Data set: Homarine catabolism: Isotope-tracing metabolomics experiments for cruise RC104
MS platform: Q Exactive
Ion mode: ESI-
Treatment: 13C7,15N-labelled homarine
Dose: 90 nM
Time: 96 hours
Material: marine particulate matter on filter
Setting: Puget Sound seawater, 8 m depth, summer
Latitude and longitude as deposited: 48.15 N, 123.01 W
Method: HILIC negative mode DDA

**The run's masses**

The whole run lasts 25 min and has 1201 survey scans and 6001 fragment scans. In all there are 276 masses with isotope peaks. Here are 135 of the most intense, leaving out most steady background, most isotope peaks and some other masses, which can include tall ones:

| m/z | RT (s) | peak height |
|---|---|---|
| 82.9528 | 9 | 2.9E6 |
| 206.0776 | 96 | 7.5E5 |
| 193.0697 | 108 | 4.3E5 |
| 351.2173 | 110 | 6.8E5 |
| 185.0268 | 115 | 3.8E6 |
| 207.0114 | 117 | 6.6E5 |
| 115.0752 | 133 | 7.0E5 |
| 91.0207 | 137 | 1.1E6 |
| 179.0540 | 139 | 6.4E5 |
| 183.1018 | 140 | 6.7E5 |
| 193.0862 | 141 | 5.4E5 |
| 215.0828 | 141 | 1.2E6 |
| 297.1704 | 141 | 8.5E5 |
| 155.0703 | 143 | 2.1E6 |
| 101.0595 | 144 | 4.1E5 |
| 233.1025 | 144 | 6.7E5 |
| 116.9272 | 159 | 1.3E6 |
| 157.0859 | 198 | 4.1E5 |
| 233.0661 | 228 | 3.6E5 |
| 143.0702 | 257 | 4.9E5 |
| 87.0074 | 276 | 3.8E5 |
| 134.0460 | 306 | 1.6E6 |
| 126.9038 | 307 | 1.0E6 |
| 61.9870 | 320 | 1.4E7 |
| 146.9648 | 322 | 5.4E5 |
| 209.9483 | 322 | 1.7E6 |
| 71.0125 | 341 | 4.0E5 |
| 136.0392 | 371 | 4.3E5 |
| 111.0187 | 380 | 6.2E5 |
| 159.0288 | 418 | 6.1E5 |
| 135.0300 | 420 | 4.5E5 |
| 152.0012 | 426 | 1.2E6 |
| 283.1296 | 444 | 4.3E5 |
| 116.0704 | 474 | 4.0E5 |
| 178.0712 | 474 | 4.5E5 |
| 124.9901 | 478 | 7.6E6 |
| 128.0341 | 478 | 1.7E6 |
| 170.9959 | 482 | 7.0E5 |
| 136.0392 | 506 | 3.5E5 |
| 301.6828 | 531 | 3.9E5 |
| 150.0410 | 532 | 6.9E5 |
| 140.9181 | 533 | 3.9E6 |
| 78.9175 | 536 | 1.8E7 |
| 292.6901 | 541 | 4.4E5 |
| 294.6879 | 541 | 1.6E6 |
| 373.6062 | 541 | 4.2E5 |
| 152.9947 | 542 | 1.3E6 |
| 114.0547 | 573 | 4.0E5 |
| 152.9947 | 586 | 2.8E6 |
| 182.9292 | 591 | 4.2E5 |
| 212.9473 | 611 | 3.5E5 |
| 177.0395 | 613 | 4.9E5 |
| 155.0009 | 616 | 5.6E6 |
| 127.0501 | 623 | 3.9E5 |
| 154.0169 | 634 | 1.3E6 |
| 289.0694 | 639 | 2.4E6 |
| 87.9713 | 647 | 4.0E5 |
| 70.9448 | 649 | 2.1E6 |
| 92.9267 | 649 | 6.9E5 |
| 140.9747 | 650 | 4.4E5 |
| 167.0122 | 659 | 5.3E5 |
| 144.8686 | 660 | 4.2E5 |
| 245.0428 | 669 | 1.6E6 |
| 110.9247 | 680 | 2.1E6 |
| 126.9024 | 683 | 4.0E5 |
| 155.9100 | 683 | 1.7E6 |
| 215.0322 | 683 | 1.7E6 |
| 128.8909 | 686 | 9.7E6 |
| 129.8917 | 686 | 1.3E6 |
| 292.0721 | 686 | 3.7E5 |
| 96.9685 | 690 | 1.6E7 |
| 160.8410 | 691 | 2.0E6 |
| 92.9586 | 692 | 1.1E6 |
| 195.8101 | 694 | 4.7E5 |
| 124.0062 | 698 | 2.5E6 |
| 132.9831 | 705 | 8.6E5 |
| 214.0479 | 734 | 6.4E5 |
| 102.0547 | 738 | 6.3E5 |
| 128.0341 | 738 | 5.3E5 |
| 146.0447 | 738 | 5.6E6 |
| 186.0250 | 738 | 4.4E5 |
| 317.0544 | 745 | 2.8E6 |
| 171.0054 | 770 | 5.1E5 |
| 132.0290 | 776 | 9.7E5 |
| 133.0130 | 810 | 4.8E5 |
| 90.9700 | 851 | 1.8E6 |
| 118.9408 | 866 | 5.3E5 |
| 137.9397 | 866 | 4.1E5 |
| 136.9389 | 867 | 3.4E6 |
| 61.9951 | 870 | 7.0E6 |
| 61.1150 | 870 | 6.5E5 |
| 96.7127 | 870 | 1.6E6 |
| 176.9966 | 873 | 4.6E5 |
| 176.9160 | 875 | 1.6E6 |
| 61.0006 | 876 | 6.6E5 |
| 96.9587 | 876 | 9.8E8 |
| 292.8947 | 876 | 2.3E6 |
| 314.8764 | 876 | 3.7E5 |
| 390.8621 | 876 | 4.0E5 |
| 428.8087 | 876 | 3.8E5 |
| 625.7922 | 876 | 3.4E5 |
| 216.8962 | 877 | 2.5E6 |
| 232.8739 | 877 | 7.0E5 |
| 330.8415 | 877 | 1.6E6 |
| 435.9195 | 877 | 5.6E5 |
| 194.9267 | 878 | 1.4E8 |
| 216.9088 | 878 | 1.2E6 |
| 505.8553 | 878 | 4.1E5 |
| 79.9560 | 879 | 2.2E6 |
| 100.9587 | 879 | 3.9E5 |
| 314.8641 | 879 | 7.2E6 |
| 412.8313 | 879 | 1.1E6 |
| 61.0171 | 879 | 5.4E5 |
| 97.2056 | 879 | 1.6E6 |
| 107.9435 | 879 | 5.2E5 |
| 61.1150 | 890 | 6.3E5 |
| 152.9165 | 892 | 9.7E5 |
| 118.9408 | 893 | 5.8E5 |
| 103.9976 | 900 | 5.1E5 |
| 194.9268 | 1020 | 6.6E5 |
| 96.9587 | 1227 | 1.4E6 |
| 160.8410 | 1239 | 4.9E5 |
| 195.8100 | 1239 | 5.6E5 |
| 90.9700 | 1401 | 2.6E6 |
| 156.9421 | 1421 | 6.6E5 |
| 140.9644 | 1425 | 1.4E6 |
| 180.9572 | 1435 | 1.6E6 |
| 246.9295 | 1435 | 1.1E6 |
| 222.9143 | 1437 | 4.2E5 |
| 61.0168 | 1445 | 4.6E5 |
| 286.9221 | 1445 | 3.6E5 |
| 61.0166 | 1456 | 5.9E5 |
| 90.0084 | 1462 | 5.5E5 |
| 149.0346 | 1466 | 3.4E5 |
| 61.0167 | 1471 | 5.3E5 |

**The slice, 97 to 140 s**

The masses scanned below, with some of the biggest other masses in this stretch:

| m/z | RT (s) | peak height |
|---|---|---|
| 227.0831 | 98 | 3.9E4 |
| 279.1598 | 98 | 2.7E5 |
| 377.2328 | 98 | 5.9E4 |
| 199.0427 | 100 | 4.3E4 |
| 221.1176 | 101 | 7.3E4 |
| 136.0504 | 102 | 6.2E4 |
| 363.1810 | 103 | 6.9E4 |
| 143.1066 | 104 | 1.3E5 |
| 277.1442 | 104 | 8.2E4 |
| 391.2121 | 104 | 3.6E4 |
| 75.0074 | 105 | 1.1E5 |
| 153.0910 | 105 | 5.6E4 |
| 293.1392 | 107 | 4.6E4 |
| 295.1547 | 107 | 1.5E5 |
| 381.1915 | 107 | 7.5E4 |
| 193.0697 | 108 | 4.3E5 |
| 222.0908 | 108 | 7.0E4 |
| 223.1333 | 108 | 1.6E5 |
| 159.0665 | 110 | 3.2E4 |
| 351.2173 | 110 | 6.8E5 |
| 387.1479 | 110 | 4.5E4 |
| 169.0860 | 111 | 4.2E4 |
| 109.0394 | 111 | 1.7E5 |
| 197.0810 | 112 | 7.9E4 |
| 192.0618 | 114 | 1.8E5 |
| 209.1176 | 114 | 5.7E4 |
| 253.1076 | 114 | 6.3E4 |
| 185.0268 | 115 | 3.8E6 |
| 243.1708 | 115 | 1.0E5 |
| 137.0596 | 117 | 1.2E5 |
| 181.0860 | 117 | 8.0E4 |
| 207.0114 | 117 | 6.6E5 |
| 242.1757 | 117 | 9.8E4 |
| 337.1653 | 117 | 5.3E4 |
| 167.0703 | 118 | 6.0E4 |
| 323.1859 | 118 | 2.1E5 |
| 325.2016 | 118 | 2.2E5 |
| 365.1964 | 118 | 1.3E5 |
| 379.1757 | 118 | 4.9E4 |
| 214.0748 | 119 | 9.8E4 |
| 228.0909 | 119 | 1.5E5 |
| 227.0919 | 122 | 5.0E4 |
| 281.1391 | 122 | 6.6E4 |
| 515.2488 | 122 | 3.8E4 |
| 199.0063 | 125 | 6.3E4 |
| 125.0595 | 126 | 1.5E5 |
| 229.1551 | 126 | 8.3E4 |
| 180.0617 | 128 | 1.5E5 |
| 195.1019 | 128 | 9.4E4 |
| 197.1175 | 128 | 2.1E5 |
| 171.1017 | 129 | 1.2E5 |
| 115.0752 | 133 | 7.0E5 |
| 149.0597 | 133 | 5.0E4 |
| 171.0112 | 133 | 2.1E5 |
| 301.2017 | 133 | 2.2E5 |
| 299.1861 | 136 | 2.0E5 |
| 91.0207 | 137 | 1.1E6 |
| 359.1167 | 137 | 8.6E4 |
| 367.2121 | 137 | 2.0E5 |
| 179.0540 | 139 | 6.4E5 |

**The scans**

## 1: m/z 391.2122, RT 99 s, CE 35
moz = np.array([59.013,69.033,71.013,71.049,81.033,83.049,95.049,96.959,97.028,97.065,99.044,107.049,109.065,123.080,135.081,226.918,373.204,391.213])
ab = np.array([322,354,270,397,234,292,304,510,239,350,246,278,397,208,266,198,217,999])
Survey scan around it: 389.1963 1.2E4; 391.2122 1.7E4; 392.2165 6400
Ion formula C22H31O6-; adduct and structure open.

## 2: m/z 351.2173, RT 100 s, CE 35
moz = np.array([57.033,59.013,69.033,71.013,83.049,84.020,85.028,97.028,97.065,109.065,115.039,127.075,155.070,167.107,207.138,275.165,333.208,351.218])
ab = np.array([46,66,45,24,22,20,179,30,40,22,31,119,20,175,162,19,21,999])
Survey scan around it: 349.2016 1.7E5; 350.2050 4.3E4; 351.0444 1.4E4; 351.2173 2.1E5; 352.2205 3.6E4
Ion C20H31O5-, likely [M-H]- of C20H32O5; structure open.

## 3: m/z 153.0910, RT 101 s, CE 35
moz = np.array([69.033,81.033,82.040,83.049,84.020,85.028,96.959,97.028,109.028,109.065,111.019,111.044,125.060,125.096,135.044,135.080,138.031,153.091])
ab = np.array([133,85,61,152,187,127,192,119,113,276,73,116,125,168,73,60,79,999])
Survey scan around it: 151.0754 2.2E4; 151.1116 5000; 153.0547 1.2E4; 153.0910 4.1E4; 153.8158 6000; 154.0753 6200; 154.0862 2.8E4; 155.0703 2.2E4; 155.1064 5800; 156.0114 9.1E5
Neutral losses: CO to 125.096, C2H4 to 125.060, C4H8 to 97.028, C5H8 to 85.028.

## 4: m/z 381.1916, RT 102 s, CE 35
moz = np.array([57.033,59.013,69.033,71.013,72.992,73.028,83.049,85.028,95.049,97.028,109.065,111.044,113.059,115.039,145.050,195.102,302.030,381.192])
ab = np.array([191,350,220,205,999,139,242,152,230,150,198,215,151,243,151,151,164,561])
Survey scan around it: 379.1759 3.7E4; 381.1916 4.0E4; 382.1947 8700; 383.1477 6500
Tentative composition C20H29O7-. This scan alone may not settle the call.

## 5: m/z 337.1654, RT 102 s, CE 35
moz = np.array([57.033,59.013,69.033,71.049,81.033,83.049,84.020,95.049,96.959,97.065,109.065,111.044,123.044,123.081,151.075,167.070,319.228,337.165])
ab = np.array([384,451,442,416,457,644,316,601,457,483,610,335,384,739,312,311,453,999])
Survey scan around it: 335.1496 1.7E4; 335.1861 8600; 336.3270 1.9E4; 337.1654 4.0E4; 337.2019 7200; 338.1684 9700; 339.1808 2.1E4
Ion C18H25O6-, likely [M-H]- of C18H26O6; structure open.

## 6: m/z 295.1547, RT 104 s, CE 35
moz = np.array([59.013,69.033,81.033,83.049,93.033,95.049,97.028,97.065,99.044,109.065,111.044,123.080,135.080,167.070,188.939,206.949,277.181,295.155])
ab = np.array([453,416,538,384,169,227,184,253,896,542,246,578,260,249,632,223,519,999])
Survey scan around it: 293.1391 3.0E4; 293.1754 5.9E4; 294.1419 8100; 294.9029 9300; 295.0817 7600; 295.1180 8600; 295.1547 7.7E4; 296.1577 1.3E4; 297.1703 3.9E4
Tentative composition C16H23O5-. This ion alone may not settle the call.

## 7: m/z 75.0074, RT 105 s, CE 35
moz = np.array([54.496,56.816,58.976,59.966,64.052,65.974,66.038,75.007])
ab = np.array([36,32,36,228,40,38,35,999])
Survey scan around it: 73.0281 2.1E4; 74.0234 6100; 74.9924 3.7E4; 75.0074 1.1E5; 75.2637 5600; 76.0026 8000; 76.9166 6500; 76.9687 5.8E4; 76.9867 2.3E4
Likely inorganic or metal-containing ion. (p = 0.65)

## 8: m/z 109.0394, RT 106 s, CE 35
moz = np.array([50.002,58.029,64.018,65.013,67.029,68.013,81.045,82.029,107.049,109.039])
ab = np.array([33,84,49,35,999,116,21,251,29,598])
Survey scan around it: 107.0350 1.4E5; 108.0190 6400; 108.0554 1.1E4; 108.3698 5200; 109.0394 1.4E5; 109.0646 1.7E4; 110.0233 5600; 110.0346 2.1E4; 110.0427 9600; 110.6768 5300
Neutral losses: HCN to 82.029, C2H2O to 67.029.

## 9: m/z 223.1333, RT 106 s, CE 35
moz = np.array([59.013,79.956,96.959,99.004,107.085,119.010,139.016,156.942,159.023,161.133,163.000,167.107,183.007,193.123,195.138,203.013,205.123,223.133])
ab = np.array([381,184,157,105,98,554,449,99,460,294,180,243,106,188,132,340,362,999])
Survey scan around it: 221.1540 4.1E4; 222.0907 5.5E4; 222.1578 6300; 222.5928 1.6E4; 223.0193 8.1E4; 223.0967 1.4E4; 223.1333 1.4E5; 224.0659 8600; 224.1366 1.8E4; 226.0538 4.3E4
Tentative composition C13H19O3-. The call may need more than this one scan.

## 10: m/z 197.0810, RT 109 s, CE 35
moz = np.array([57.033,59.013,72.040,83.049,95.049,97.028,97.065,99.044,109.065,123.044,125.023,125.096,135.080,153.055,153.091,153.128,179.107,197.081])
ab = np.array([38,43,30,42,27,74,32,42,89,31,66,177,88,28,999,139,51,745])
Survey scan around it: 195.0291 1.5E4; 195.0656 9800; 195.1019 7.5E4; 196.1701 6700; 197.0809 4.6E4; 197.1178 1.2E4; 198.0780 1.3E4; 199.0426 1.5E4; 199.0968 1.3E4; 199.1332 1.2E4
Tentative composition C10H13O4-. The call may need more than this one scan.

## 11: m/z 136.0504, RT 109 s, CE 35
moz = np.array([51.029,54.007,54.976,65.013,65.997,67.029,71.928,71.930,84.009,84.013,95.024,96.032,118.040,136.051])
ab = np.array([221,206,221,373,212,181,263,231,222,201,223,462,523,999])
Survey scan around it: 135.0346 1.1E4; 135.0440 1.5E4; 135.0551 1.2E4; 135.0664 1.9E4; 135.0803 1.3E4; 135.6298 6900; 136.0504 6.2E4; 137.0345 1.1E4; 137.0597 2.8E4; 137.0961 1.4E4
Tentative composition C6H6N3O-. This scan alone may not settle the call.

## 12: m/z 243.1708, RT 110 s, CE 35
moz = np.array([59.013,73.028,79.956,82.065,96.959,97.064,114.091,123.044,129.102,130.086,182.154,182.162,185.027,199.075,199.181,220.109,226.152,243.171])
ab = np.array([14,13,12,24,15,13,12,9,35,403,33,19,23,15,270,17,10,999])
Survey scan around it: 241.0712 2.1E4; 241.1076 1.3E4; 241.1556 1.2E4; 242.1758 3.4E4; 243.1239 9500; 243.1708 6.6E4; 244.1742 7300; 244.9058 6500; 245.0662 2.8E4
Tentative composition C12H23N2O3-. The call may need more than this one scan.

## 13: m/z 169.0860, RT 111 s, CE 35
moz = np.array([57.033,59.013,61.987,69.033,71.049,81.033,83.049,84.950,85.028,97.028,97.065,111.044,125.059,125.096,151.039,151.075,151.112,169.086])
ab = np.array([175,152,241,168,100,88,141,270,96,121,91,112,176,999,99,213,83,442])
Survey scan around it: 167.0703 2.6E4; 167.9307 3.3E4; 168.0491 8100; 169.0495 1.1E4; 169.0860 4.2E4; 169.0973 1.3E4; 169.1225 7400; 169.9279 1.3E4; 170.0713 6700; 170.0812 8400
Tentative composition C9H13O3-. Possibly formed in the source.

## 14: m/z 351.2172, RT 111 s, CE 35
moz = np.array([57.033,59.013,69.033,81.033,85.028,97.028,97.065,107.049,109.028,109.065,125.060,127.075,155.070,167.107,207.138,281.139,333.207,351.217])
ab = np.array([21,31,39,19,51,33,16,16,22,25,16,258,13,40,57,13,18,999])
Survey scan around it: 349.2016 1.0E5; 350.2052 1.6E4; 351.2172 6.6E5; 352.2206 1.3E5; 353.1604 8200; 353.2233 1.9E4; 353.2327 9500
Tentative composition C20H31O5-. This scan alone may not settle the call.

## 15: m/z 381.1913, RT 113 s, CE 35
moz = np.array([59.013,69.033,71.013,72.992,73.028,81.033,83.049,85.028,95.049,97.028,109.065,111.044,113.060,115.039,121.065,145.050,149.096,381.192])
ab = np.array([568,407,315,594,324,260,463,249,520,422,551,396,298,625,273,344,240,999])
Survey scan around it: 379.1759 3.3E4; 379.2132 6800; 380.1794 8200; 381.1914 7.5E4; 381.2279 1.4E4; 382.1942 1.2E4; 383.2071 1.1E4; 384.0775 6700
Tentative composition C20H29O7-. This scan alone may not settle the call.

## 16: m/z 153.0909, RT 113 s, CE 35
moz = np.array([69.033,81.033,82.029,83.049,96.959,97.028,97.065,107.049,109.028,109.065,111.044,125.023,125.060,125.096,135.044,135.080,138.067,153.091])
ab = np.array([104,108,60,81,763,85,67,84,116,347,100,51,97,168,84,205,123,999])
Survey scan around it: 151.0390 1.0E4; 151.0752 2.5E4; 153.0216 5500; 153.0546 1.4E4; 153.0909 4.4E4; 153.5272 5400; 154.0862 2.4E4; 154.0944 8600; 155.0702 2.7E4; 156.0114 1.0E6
Ion formula C9H13O2-; adduct and structure open. Possibly formed in the source.

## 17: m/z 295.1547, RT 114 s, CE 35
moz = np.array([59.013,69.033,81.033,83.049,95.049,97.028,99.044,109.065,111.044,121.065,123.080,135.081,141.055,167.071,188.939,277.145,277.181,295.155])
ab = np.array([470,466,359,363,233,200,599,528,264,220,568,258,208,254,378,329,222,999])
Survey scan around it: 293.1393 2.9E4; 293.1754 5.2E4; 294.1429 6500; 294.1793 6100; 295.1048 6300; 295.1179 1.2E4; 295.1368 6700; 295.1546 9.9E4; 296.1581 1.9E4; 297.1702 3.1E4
Neutral losses: H2O to 277.145.

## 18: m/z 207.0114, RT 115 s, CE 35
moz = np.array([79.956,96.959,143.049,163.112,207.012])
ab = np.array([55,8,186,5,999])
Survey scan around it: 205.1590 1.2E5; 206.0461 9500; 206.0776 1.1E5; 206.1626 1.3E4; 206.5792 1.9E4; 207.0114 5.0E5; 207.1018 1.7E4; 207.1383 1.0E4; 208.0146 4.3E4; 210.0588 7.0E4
Ion formula C10H7O3S-; adduct and structure open. This scan alone may not settle the call.

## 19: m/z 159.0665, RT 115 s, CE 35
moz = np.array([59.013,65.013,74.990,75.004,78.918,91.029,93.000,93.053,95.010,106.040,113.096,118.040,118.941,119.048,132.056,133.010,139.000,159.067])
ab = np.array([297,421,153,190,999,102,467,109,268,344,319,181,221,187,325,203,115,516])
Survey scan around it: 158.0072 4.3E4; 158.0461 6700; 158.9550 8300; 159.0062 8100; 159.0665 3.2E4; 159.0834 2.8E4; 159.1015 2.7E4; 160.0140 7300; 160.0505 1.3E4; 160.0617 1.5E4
Tentative composition C8H7N4-. This scan alone may not settle the call. The spectrum may be mixed.

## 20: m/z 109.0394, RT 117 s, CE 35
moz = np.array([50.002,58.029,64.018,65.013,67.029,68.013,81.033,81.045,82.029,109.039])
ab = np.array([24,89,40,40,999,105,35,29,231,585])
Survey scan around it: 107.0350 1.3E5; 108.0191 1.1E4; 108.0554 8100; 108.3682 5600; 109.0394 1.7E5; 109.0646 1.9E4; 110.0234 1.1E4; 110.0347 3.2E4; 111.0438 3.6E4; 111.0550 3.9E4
Neutral losses: HCN to 82.029, C2H2O to 67.029.

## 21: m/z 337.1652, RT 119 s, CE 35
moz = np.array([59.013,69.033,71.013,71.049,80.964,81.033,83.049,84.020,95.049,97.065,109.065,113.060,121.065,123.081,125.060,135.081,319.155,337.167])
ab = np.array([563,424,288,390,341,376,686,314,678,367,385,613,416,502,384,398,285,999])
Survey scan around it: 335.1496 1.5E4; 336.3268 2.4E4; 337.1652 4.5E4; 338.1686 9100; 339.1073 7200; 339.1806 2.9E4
Ion C18H25O6-, likely [M-H]- of C18H26O6; structure open.

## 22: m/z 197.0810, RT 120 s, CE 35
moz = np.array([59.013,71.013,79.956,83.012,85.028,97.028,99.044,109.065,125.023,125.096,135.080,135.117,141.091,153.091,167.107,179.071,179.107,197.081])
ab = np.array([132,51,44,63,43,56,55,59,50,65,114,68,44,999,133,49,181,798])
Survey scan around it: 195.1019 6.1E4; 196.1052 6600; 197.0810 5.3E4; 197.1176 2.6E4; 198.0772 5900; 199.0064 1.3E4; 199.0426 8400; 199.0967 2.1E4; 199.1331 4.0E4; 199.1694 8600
Tentative composition C10H13O4-. This ion alone may not settle the call.

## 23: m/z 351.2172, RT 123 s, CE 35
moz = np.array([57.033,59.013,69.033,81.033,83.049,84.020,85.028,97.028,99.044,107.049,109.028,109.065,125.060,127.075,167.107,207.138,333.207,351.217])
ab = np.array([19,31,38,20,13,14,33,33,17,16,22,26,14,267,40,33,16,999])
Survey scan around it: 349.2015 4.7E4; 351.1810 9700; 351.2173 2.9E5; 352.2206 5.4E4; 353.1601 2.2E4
Ion C20H31O5-, likely [M-H]- of C20H32O5; structure open.

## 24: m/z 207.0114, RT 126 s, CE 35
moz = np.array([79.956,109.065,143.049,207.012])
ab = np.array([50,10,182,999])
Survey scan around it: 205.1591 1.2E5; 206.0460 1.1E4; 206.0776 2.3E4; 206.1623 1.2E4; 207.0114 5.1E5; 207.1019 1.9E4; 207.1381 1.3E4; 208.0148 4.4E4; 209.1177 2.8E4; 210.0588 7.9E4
Ion formula C10H7O3S-; adduct and structure open. This scan alone may not settle the call.

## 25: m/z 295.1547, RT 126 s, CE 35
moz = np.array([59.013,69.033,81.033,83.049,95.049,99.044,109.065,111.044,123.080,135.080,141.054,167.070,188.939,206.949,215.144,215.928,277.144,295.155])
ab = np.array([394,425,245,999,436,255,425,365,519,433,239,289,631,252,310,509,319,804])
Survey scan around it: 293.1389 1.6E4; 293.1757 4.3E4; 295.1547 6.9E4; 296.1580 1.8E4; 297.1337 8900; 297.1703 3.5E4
Tentative composition C16H23O5-. This ion alone may not settle the call.

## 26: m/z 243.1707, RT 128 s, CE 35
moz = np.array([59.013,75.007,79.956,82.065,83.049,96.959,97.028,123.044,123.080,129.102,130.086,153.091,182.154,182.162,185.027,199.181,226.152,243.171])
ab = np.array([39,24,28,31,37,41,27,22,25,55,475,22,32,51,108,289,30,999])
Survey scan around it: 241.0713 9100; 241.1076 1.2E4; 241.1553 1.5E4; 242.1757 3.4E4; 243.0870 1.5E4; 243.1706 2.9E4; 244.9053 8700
Tentative composition C12H23N2O3-. The call may need more than this one scan.

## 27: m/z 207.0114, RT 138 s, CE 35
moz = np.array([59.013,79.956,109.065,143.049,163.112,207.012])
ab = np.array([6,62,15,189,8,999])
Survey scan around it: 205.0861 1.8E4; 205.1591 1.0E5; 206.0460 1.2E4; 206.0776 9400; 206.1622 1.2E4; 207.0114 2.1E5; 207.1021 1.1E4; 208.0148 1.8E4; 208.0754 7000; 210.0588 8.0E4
Ion formula C10H7O3S-; adduct and structure open. This scan alone may not settle the call.

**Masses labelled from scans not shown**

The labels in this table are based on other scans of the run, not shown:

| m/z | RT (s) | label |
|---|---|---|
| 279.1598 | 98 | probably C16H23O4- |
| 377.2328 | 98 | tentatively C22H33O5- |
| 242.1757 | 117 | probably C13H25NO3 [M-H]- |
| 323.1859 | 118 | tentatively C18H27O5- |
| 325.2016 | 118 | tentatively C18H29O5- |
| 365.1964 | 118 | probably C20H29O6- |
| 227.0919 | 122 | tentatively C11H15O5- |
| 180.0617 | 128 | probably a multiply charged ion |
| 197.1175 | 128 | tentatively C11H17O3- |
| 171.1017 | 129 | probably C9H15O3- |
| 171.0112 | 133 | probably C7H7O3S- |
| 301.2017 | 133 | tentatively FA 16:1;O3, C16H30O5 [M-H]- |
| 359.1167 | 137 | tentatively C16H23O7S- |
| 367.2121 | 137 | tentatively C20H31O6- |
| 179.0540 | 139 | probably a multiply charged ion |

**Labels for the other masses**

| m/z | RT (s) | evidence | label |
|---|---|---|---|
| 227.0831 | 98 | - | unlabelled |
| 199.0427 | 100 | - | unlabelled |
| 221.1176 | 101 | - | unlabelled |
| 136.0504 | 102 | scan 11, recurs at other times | tentatively C6H6N3O- (perhaps background, or a peak's tail) |
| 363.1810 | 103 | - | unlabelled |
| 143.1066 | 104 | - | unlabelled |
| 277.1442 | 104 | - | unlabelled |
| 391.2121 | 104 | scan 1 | probably C22H31O6- |
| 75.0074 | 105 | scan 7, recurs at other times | probably an inorganic or metal-containing ion (perhaps background, or a peak's tail) |
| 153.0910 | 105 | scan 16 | probably C9H13O2- |
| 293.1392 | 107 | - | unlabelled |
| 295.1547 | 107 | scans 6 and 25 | tentatively C16H23O5- |
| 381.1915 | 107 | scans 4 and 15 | tentatively C20H29O7- |
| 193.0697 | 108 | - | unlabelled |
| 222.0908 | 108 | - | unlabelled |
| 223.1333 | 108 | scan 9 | tentatively C13H19O3- |
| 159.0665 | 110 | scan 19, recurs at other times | tentatively C8H7N4- (the spectrum may be mixed) (perhaps background, or a peak's tail) |
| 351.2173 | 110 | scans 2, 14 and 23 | probably C20H32O5 [M-H]- |
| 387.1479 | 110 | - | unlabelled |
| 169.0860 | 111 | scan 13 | tentatively C9H13O3- |
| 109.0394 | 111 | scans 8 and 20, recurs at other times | unlabelled (perhaps background, or a peak's tail) |
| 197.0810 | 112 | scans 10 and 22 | tentatively C10H13O4- |
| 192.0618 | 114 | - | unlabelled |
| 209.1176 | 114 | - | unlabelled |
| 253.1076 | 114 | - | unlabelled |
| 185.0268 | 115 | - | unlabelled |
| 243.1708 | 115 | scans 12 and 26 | tentatively C12H23N2O3- |
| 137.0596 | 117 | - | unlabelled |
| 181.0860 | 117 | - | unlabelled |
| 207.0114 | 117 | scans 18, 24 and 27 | probably C10H7O3S- |
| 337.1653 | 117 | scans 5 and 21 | probably C18H26O6 [M-H]- |
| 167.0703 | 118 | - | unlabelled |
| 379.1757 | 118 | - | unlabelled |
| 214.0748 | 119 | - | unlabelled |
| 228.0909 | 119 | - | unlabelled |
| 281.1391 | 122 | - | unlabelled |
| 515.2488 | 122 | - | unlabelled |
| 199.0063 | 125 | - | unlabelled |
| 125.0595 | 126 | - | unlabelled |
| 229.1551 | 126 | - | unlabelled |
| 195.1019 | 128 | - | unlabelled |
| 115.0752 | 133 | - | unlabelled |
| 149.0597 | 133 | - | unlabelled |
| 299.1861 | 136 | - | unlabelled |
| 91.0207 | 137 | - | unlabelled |